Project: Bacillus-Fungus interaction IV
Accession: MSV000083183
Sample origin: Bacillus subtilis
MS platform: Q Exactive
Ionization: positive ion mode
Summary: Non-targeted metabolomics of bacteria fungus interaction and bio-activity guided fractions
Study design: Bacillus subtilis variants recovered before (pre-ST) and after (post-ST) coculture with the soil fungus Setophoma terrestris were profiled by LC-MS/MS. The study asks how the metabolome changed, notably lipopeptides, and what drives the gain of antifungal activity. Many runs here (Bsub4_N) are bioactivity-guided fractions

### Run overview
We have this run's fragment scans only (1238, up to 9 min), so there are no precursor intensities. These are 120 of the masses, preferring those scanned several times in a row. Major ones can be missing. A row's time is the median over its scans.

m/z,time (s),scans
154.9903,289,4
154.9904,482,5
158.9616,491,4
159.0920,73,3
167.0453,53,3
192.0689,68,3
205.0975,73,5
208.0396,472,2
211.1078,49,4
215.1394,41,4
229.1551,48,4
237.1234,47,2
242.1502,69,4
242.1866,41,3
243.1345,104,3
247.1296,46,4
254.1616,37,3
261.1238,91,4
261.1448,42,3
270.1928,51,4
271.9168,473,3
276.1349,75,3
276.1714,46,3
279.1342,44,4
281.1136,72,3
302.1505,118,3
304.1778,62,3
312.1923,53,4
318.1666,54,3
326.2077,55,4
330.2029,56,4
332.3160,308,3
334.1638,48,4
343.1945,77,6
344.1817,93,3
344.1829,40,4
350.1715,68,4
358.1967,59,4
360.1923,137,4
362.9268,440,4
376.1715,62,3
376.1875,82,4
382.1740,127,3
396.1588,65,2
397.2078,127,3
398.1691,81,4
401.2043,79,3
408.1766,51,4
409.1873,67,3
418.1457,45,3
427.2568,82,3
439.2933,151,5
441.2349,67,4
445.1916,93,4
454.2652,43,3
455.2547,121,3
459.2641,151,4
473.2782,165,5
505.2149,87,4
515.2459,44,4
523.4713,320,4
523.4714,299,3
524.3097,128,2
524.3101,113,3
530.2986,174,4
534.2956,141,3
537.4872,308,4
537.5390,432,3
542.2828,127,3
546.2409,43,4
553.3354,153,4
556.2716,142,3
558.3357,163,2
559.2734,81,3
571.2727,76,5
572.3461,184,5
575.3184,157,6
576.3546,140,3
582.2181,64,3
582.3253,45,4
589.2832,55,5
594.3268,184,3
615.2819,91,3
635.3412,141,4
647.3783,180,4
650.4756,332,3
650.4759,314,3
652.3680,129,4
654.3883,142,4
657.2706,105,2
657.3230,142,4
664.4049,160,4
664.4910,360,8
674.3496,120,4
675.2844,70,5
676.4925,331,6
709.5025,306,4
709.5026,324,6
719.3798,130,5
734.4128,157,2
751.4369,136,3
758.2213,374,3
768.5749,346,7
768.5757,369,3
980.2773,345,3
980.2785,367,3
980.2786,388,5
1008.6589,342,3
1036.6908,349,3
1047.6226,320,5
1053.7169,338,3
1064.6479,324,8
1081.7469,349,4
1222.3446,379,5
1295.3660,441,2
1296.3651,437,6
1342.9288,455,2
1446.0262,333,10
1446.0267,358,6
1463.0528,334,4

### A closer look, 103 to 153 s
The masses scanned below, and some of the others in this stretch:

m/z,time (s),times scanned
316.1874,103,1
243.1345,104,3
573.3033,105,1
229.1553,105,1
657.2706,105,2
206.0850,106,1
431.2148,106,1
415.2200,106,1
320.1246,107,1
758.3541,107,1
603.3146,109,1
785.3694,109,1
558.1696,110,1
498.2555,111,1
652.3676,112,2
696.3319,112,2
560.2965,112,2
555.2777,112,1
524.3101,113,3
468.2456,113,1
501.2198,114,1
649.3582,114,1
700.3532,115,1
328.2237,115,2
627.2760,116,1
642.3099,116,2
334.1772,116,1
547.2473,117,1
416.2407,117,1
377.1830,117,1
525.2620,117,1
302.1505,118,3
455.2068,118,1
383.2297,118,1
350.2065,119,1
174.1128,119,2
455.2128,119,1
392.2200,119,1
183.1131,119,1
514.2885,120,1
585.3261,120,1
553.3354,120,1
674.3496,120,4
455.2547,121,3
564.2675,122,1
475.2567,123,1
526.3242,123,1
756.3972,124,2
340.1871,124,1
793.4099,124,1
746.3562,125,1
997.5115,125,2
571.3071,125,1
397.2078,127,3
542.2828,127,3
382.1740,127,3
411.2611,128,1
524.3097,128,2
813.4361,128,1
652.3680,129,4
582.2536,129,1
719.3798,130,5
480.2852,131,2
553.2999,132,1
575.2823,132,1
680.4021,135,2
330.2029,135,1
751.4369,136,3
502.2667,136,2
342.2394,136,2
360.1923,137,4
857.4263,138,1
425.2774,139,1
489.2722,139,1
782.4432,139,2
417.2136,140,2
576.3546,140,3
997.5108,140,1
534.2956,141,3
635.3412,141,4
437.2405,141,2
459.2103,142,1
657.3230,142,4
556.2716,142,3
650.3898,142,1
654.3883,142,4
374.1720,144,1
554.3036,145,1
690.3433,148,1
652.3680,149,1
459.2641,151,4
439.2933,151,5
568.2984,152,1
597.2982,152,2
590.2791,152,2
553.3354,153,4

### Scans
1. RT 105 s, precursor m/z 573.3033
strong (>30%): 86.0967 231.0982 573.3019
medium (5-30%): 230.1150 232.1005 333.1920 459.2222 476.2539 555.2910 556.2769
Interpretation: Mass differences fit NH3 to 556.2769, H2O to 555.2910. Small ions: 86.0967 C5H12N+. Often a marker: 86.0967 (leucine or isoleucine immonium); isomers are possible. Candidate ion formulas, none certain: C27H45N2O11+ 0.60. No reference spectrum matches.

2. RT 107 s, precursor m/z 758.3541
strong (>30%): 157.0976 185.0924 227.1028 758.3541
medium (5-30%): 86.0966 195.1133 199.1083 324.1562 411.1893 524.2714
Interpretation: Best ion formula, uncertain: C32H52N7O14+.

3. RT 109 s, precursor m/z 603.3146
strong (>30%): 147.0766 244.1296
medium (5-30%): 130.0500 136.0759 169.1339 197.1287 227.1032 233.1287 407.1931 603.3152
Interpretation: Likely CC(C)C(N)C(=O)N1CCCC1C(=O)NC(Cc1ccc(O)cc1)C(=O)N1CCCC1C(=O)NC(CCC(N)=O)C(=O)O or a close isomer (C29H42N6O8, [M+H]+). Likely class: Polypeptides.

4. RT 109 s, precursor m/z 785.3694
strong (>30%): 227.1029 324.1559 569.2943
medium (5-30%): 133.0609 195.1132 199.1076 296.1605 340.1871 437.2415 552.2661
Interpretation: Assigned product ions: 296.1605 C14H22N3O4+, 227.1029 C10H15N2O4+, 199.1076 C9H15N2O3+, 195.1132 C10H15N2O2+, 133.0609 C4H9N2O3+. C33H53N8O14+; most likely C33H52N8O14 as [M+H]+. No structure assigned.

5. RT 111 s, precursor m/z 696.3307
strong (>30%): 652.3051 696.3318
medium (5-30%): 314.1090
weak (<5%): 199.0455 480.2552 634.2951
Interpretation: No formula scored well. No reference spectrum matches.

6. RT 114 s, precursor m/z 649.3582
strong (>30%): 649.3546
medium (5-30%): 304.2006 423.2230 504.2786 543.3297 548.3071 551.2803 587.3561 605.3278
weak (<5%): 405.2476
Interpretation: No formula scored well. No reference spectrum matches.

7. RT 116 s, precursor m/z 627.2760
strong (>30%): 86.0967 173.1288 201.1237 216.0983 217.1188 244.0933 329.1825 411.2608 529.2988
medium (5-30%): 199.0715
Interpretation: Mass differences fit H3PO4 to 529.2988. Small ions: 173.1288 C8H17N2O2+, 86.0967 C5H12N+. Often a marker: 86.0967 (leucine or isoleucine immonium); isomers are possible. Candidate ion formulas, none certain: C29H43N2O13+ 0.24. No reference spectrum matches.

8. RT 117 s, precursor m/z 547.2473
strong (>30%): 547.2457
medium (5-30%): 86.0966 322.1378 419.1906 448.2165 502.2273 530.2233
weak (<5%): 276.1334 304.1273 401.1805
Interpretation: Mass differences fit CH3NO to 502.2273. Small ions: 86.0966 C5H12N+. Often a marker: 86.0966 (leucine or isoleucine immonium); isomers are possible. Candidate ion formulas, none certain: C28H39N2O7S+ 0.19. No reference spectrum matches.

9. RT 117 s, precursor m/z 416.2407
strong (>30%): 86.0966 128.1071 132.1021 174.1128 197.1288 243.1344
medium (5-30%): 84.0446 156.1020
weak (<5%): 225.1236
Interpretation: C19H34N3O7+; most likely C19H33N3O7 as [M+H]+. No structure assigned.

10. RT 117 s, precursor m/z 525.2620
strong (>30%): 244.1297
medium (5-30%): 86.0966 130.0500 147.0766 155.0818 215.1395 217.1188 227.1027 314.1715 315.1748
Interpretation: Small ions: 155.0818 C7H11N2O2+, 147.0766 C5H11N2O3+, 130.0500 C5H8NO3+, 86.0966 C5H12N+. No formula scored well. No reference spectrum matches.

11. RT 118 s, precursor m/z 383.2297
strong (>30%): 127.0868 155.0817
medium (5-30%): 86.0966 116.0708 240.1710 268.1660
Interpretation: C18H31N4O5+; most likely C18H30N4O5 as [M+H]+. No structure assigned. Likely class: Polypeptides.
Ranked candidates for C18H30N4O5 [M+H]+: CCC(C)C(NC(=O)C1CCCN1C(=O)CN)C(=O)N1CCCC1C(=O)O, p=18%; CC(C)CC(NC(=O)C1CCCN1C(=O)CN)C(=O)N1CCCC1C(=O)O (in silico), p=8%; not listed, p=74%

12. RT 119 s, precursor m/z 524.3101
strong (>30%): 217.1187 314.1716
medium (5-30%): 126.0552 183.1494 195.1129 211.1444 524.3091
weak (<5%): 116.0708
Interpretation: C25H42N5O7+; most likely C25H41N5O7 as [M+H]+. No structure assigned. Likely class: Polypeptides.
Ranked candidates for C25H41N5O7 [M+H]+: CCC(C)C(NC(=O)C1CCCN1)C(=O)N1CCCC1C(=O)N1CCCC1C(=O)NC(C(=O)O)C(C)O (in silico), p=16%; CC(C)CC(NC(=O)C1CCCN1)C(=O)N1CCCC1C(=O)N1CCCC1C(=O)NC(C(=O)O)C(C)O (in silico), p=8%; not listed, p=76%

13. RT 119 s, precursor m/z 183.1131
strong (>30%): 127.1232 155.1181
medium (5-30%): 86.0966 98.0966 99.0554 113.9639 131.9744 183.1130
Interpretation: The ion is C9H15N2O2+. Likely class: Carboxylic acids and derivatives. Possibly formed in the source.

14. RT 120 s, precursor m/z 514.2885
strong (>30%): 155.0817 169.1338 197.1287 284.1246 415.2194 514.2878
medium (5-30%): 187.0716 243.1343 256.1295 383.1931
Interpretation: Fragments: 415.2194 C18H31N4O7+, 284.1246 C12H18N3O5+, 197.1287 C10H17N2O2+, 155.0817 C7H11N2O2+. C23H40N5O8+; most likely C23H39N5O8 as [M+H]+. No structure assigned.

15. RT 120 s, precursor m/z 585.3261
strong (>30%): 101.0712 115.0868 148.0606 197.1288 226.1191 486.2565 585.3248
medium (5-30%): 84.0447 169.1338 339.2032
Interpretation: Tentatively CC(C)CC(NC(=O)C(CCC(N)=O)NC(=O)C1CCCN1C(=O)C(N)C(C)C)C(=O)NC(CCC(=O)O)C(=O)O or a related isomer (C26H44N6O9, [M+H]+). Likely class: Polypeptides.
Ranked candidates for C26H44N6O9 [M+H]+: CC(C)CC(NC(=O)C(CCC(N)=O)NC(=O)C1CCCN1C(=O)C(N)C(C)C)C(=O)NC(CCC(=O)O)C(=O)O, p=13%; not listed, p=87%

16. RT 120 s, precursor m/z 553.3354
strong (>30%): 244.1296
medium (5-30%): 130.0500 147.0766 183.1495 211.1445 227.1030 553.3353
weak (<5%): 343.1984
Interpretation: Tentatively CC(C)CC(N)C(=O)N1CCCC1C(=O)NC(C(=O)N1CCCC1C(=O)NC(CCC(N)=O)C(=O)O)C(C)C or a related isomer (C26H44N6O7, [M+H]+).

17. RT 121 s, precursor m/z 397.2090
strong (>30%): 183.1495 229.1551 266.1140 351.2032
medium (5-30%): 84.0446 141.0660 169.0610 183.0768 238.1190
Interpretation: Fragments: 351.2032 C17H27N4O4+, 229.1551 C11H21N2O3+. C18H29N4O6+; most likely C18H28N4O6 as [M+H]+. No structure assigned. Likely class: Polypeptides.
Ranked candidates for C18H28N4O6 [M+H]+: CCC(C)C(NC(=O)C1CCCN1C(=O)CNC(=O)C1CCC(=O)N1)C(=O)O (in silico), p=18%; CC(C)CC(NC(=O)C1CCCN1C(=O)CNC(=O)C1CCC(=O)N1)C(=O)O (in silico), p=5%; not listed, p=77%

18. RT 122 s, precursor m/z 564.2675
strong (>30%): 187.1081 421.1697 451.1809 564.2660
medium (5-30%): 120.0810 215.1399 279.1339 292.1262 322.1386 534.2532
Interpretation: C24H39N5NaO9+; most likely C24H39N5O9 as [M+Na]+. No structure assigned. Likely class: Polypeptides. Another ion of the same compound would help confirm this.

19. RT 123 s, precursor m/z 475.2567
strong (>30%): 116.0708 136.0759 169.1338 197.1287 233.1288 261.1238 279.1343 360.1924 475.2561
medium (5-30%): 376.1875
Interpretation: C24H35N4O6+; most likely C24H34N4O6 as [M+H]+. No structure assigned. Likely class: Polypeptides.
Ranked candidates for C24H34N4O6 [M+H]+: CC(C)C(N)C(=O)N1CCCC1C(=O)NC(Cc1ccc(O)cc1)C(=O)N1CCCC1C(=O)O (in silico), p=23%; not listed, p=77%

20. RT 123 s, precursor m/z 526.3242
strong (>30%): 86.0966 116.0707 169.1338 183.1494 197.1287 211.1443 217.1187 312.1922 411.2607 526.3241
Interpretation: C25H44N5O7+; most likely C25H43N5O7 as [M+H]+. No structure assigned. Likely class: Polypeptides.

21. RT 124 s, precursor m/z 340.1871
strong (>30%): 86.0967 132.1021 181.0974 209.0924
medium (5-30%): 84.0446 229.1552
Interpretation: C16H26N3O5+; most likely C16H25N3O5 as [M+H]+. No structure assigned.
Ranked candidates for C16H25N3O5 [M+H]+: CC(C)CC(NC(=O)C1CCCN1C(=O)C1CCC(=O)N1)C(=O)O (in silico), p=8%; CCC(C)C(NC(=O)C1CCCN1C(=O)C1CCC(=O)N1)C(=O)O (in silico), p=6%; not listed, p=86%

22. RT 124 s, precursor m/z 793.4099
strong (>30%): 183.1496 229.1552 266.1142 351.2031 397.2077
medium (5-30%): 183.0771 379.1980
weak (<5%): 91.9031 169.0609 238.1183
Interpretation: Elutes with scan 17, and the two masses fit one molecule, C18H28N4O6, as [M+H]+ there and [2M+H]+ here. The ion is then C36H57N8O12+.
Ranked candidates for C18H28N4O6 [2M+H]+: CCC(C)C(NC(=O)C1CCCN1C(=O)CNC(=O)C1CCC(=O)N1)C(=O)O (in silico), p=19%; CC(C)CC(NC(=O)C1CCCN1C(=O)CNC(=O)C1CCC(=O)N1)C(=O)O (in silico), p=3%; not listed, p=78%

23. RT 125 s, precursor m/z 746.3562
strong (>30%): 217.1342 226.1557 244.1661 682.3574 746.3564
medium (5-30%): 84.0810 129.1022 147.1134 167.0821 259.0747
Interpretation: C35H52N7O9S+; most likely C35H51N7O9S as [M+H]+. No structure assigned. Likely class: Polypeptides.
Ranked candidates for C35H51N7O9S [M+H]+: CS(=O)CCC(NC(=O)C1CCC(=O)N1)C(=O)N1CCCC1C(=O)NC(Cc1ccccc1)C(=O)N1CCCC1C(=O)NC(CCCCN)C(=O)O (in silico), p=21%; not listed, p=79%

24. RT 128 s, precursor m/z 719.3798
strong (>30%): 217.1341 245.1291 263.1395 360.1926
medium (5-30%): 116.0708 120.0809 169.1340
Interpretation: Possibly a dimer of the ion at 360.1926. Small ions: 169.1340 C9H17N2O+, 120.0809 C8H10N+, 116.0708 C5H10NO2+. Candidate ion formulas, none certain: C34H59N2O12S+ 0.10. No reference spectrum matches.

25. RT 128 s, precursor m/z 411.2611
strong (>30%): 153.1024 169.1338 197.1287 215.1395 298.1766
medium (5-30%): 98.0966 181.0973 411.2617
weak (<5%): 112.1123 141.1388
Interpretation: Peaks explained: 215.1395 C10H19N2O3+, 153.1024 C8H13N2O+. C20H35N4O5+; most likely C20H34N4O5 as [M+H]+. No structure assigned. Likely class: Polypeptides.

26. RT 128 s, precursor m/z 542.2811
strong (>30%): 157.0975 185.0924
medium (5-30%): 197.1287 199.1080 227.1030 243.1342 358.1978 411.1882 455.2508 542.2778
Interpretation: C24H40N5O9+; most likely C24H39N5O9 as [M+H]+. No structure assigned. Likely class: Polypeptides.
Ranked candidates for C24H39N5O9 [M+H]+: CC(C)CC(NC(=O)C(CCC(=O)O)NC(=O)C1CCCN1C(=O)C1CCCN1C(=O)C(N)CO)C(=O)O (in silico), p=12%; CCC(C)C(NC(=O)C(CCC(=O)O)NC(=O)C1CCCN1C(=O)C1CCCN1C(=O)C(N)CO)C(=O)O (in silico), p=8%; not listed, p=80%

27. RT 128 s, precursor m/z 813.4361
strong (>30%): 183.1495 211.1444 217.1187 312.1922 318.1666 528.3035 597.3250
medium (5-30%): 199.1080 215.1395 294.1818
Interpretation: C36H61N8O13+; most likely C36H60N8O13 as [M+H]+. No structure assigned.

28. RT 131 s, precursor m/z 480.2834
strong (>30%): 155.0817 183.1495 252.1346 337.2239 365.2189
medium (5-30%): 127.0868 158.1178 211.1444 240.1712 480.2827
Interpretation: Fragment formulas: 365.2189 C18H29N4O4+, 337.2239 C17H29N4O3+, 183.1495 C10H19N2O+, 155.0817 C7H11N2O2+. Tentatively CCC(C)C(NC(=O)C1CCCN1C(=O)CNC(=O)C1CCCN1)C(=O)N1CCCC1C(=O)O or a related isomer (C23H37N5O6, [M+H]+). Likely class: Polypeptides.

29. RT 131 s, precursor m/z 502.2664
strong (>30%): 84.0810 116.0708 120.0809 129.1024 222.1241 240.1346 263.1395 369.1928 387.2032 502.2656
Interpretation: Elutes with scan 28, and the two masses fit one molecule, C23H37N5O6, as [M+H]+ there and [M+Na]+ here. Without that clue: C25H36N5O6+; most likely C25H35N5O6 as [M+H]+. No structure assigned.
Ranked candidates for C25H35N5O6 [M+H]+: NCCCCC(NC(=O)C1CCC(=O)N1)C(=O)NC(Cc1ccccc1)C(=O)N1CCCC1C(=O)O (in silico), p=20%; not listed, p=80%

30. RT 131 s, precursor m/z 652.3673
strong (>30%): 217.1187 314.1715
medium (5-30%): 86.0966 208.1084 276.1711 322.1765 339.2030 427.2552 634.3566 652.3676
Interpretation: Fragment formulas: 634.3566 C30H48N7O8+, 217.1187 C9H17N2O4+, 208.1084 C10H14N3O2+, 86.0966 C5H12N+. C30H50N7O9+; most likely C30H49N7O9 as [M+H]+. No structure assigned. Likely class: Polypeptides.
Ranked candidates for C30H49N7O9 [M+H]+: CC(C)CC(NC(=O)C1CCCN1C(=O)C(N)CCC(N)=O)C(=O)N1CCCC1C(=O)N1CCCC1C(=O)NC(C(=O)O)C(C)O (in silico), p=16%; not listed, p=84%

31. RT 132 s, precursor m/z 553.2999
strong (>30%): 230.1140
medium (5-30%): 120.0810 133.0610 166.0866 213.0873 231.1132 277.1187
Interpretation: The ion is C25H41N6O8+. Another ion of the same compound would help confirm this.

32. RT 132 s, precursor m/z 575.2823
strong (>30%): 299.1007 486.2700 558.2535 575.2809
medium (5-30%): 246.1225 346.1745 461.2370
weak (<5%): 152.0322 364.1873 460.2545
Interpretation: C25H40N6NaO8+; most likely C25H40N6O8 as [M+Na]+. No structure assigned.

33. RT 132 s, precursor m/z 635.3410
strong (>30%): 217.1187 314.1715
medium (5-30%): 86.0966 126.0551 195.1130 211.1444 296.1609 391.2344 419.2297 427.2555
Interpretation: Assigned ions: 427.2555 C20H35N4O6+, 314.1715 C14H24N3O5+, 296.1609 C14H22N3O4+, 217.1187 C9H17N2O4+, 211.1444 C11H19N2O2+, 86.0966 C5H12N+. C30H47N6O9+; most likely C30H46N6O9 as [M+H]+. No structure assigned. Likely class: Polypeptides.
Ranked candidates for C30H46N6O9 [M+H]+: CC(C)CC(NC(=O)C1CCCN1C(=O)C1CCC(=O)N1)C(=O)N1CCCC1C(=O)N1CCCC1C(=O)NC(C(=O)O)C(C)O (in silico), p=13%; CCC(C)C(NC(=O)C1CCCN1C(=O)C1CCC(=O)N1)C(=O)N1CCCC1C(=O)N1CCCC1C(=O)NC(C(=O)O)C(C)O (in silico), p=3%; not listed, p=84%

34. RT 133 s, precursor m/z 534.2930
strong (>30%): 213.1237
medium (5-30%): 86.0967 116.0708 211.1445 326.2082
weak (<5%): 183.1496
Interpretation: Fragment formulas: 326.2082 C16H28N3O4+, 213.1237 C10H17N2O3+, 211.1445 C11H19N2O2+, 183.1496 C10H19N2O+, 116.0708 C5H10NO2+, 86.0967 C5H12N+. C26H40N5O7+; most likely C26H39N5O7 as [M+H]+. No structure assigned.

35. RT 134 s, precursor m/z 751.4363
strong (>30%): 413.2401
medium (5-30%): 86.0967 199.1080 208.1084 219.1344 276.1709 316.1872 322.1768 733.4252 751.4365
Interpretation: Mass differences fit H2O to 733.4252. Small ions: 86.0967 C5H12N+. Often a marker: 86.0967 (leucine or isoleucine immonium); isomers are possible. No formula scored well. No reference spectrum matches.

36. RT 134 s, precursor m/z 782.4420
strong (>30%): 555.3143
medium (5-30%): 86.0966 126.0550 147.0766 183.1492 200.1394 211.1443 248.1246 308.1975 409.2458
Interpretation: C35H60N9O11+; most likely C35H59N9O11 as [M+H]+. No structure assigned. Likely class: Polypeptides.
Ranked candidates for C35H59N9O11 [M+H]+: CCC(C)C(NC(=O)C(N)CC(N)=O)C(=O)N1CCCC1C(=O)N1CCCC1C(=O)NC(CC(C)C)C(=O)NC(C(=O)NC(CCC(N)=O)C(=O)O)C(C)O, p=43%; not listed, p=57%

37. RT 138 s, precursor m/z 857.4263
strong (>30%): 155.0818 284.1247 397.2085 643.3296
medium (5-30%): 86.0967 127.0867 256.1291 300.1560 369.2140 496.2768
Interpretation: Small ions: 155.0818 C7H11N2O2+, 127.0867 C6H11N2O+, 86.0967 C5H12N+. No formula scored well. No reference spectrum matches.

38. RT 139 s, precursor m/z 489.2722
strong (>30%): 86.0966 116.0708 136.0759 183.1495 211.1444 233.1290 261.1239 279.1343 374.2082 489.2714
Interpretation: Tentatively CC(C)CC(N)C(=O)N1CCCC1C(=O)NC(Cc1ccc(O)cc1)C(=O)N1CCCC1C(=O)O or a related isomer (C25H36N4O6, [M+H]+). Likely class: Polypeptides.

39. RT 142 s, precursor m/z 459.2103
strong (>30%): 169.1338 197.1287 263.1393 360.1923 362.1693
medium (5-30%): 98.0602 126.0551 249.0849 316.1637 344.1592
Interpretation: Small ions: 169.1338 C9H17N2O+, 126.0551 C6H8NO2+, 98.0602 C5H8NO+. No formula scored well. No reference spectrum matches.

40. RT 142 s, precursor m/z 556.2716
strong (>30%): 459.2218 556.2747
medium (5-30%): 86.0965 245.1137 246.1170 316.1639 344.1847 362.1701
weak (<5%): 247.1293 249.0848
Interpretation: Best ion formula, uncertain: C26H39N5NaO7+.

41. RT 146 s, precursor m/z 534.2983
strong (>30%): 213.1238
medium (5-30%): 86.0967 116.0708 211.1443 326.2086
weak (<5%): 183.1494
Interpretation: Small ions: 116.0708 C5H10NO2+, 86.0967 C5H12N+. Often a marker: 86.0967 (leucine or isoleucine immonium); isomers are possible. No formula scored well. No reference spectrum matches.

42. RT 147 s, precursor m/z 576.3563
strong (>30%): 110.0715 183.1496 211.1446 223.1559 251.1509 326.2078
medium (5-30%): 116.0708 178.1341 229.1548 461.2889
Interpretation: Small ions: 116.0708 C5H10NO2+. No formula scored well. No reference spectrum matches.

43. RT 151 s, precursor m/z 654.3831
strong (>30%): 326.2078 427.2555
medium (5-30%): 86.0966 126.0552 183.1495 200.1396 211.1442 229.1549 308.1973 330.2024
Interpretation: Fragment formulas: 427.2555 C20H35N4O6+, 229.1549 C11H21N2O3+. Tentatively CCC(C)C(NC(=O)C(N)CC(N)=O)C(=O)N1CCCC1C(=O)N1CCCC1C(=O)NC(CC(C)C)C(=O)NC(C(=O)O)C(C)O or a related isomer (C30H51N7O9, [M+H]+). Likely class: Polypeptides.
Ranked candidates for C30H51N7O9 [M+H]+: CCC(C)C(NC(=O)C(N)CC(N)=O)C(=O)N1CCCC1C(=O)N1CCCC1C(=O)NC(CC(C)C)C(=O)NC(C(=O)O)C(C)O, p=17%; CC(C)CC(NC(=O)C1CCCN1C(=O)C1CCCN1C(=O)C(CC(C)C)NC(=O)C(N)CC(N)=O)C(=O)NC(C(=O)O)C(C)O, p=6%; not listed, p=77%

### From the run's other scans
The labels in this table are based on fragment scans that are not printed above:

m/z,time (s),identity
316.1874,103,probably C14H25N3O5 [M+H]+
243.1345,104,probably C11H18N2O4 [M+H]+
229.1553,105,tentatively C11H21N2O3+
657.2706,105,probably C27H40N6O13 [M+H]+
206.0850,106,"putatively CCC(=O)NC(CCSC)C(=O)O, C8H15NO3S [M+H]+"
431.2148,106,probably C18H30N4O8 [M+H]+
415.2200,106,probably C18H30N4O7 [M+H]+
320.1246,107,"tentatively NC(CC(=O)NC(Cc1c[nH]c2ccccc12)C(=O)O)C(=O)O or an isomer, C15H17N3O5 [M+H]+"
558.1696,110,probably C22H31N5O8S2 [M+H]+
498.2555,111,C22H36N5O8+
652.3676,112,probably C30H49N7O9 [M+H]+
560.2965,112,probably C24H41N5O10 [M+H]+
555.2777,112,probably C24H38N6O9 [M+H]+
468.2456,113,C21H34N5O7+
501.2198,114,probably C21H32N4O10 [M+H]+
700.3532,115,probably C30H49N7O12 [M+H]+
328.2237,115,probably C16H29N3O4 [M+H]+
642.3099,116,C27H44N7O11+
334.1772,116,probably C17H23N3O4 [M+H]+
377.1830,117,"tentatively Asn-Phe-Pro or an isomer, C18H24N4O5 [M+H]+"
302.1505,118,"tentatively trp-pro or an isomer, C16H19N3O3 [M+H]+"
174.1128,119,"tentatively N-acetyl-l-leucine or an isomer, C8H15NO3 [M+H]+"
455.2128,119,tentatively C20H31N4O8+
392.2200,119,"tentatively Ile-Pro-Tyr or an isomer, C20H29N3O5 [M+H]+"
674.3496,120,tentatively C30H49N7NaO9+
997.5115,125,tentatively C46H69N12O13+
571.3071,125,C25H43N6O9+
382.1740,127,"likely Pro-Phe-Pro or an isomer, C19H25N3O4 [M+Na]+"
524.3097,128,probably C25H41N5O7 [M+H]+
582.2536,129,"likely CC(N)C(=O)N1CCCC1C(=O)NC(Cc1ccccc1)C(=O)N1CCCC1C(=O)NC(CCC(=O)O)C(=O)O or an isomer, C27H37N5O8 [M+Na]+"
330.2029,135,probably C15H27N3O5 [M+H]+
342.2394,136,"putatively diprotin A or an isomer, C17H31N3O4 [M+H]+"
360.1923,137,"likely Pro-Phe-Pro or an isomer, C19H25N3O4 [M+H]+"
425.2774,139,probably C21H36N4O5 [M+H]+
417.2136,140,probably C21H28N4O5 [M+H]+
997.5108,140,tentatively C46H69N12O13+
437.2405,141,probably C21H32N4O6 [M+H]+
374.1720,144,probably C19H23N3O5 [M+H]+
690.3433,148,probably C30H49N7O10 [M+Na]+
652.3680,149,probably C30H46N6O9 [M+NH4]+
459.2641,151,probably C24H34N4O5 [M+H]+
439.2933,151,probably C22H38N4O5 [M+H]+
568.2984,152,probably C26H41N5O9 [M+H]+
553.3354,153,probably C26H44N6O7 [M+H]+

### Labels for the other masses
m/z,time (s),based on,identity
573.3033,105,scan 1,unknown
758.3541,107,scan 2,tentatively C32H52N7O14+
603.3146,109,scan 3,"likely CC(C)C(N)C(=O)N1CCCC1C(=O)NC(Cc1ccc(O)cc1)C(=O)N1CCCC1C(=O)NC(CCC(N)=O)C(=O)O or an isomer, C29H42N6O8 [M+H]+"
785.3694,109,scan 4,probably C33H52N8O14 [M+H]+
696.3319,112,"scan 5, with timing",probably [M+2Na-H]+ of the molecule that gives 652.3676 (C30H49N7O9)
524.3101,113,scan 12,probably C25H41N5O7 [M+H]+
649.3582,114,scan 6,unknown
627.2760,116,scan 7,unknown
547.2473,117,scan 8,unknown
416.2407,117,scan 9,probably C19H33N3O7 [M+H]+
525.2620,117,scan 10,unknown
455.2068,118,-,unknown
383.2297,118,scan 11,probably C18H30N4O5 [M+H]+
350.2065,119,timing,probably [M+Na]+ of the molecule that gives 328.2237 (C16H29N3O4)
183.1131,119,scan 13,C9H15N2O2+
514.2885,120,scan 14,probably C23H39N5O8 [M+H]+
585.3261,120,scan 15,"tentatively CC(C)CC(NC(=O)C(CCC(N)=O)NC(=O)C1CCCN1C(=O)C(N)C(C)C)C(=O)NC(CCC(=O)O)C(=O)O or an isomer, C26H44N6O9 [M+H]+"
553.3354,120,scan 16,"tentatively CC(C)CC(N)C(=O)N1CCCC1C(=O)NC(C(=O)N1CCCC1C(=O)NC(CCC(N)=O)C(=O)O)C(C)C or an isomer, C26H44N6O7 [M+H]+"
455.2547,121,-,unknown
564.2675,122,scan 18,probably C24H39N5O9 [M+Na]+
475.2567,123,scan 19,probably C24H34N4O6 [M+H]+
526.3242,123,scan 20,probably C25H43N5O7 [M+H]+
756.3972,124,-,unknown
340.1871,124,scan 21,probably C16H25N3O5 [M+H]+
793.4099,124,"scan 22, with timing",probably [2M+H]+ of the molecule that gives 397.2078 (C18H28N4O6)
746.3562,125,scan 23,probably C35H51N7O9S [M+H]+
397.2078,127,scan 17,probably C18H28N4O6 [M+H]+
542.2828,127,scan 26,probably C24H39N5O9 [M+H]+
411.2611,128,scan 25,probably C20H34N4O5 [M+H]+
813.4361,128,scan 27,probably C36H60N8O13 [M+H]+
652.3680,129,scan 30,probably C30H49N7O9 [M+H]+
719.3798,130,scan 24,unknown
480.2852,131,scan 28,"tentatively CCC(C)C(NC(=O)C1CCCN1C(=O)CNC(=O)C1CCCN1)C(=O)N1CCCC1C(=O)O or an isomer, C23H37N5O6 [M+H]+"
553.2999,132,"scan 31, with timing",probably [M+H]+ of the molecule that gives 575.2823 (C25H40N6O8)
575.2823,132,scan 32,probably C25H40N6O8 [M+Na]+
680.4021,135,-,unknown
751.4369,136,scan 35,unknown
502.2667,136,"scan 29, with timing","probably C25H35N5O6 [M+H]+, though it may just be [M+Na]+ of the molecule that gives 480.2852 (C23H37N5O6)"
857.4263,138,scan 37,unknown
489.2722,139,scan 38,"tentatively CC(C)CC(N)C(=O)N1CCCC1C(=O)NC(Cc1ccc(O)cc1)C(=O)N1CCCC1C(=O)O or an isomer, C25H36N4O6 [M+H]+"
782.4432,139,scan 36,probably C35H59N9O11 [M+H]+
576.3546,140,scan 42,unknown
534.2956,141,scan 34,probably C26H39N5O7 [M+H]+
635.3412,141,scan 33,probably C30H46N6O9 [M+H]+
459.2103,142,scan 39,unknown
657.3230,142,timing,probably [M+Na]+ of the molecule that gives 635.3412 (C30H46N6O9)
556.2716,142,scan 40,tentatively C26H39N5NaO7+
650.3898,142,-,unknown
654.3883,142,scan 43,"tentatively CCC(C)C(NC(=O)C(N)CC(N)=O)C(=O)N1CCCC1C(=O)N1CCCC1C(=O)NC(CC(C)C)C(=O)NC(C(=O)O)C(C)O or an isomer, C30H51N7O9 [M+H]+"
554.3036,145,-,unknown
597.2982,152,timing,probably [M+2Na-H]+ of the molecule that gives 553.3354 (C26H44N6O7)
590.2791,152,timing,probably [M+Na]+ of the molecule that gives 568.2984 (C26H41N5O9)

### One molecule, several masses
- At 112 s, 2 masses probably come from one molecule, C30H49N7O9: 652.3676 [M+H]+ and 696.3319 [M+2Na-H]+.
- At 115 s, 2 masses probably come from one molecule, C16H29N3O4: 328.2237 [M+H]+ and 350.2065 [M+Na]+.
- At 127 s, 2 masses probably come from one molecule, C18H28N4O6: 397.2078 [M+H]+ and 793.4099 [2M+H]+.
- At 132 s, 2 masses probably come from one molecule, C25H40N6O8: 575.2823 [M+Na]+ and 553.2999 [M+H]+.
- At 141 s, 2 masses probably come from one molecule, C30H46N6O9: 635.3412 [M+H]+ and 657.3230 [M+Na]+.
- At 152 s, 2 masses probably come from one molecule, C26H41N5O9: 568.2984 [M+H]+ and 590.2791 [M+Na]+.
- At 153 s, 2 masses probably come from one molecule, C26H44N6O7: 553.3354 [M+H]+ and 597.2982 [M+2Na-H]+.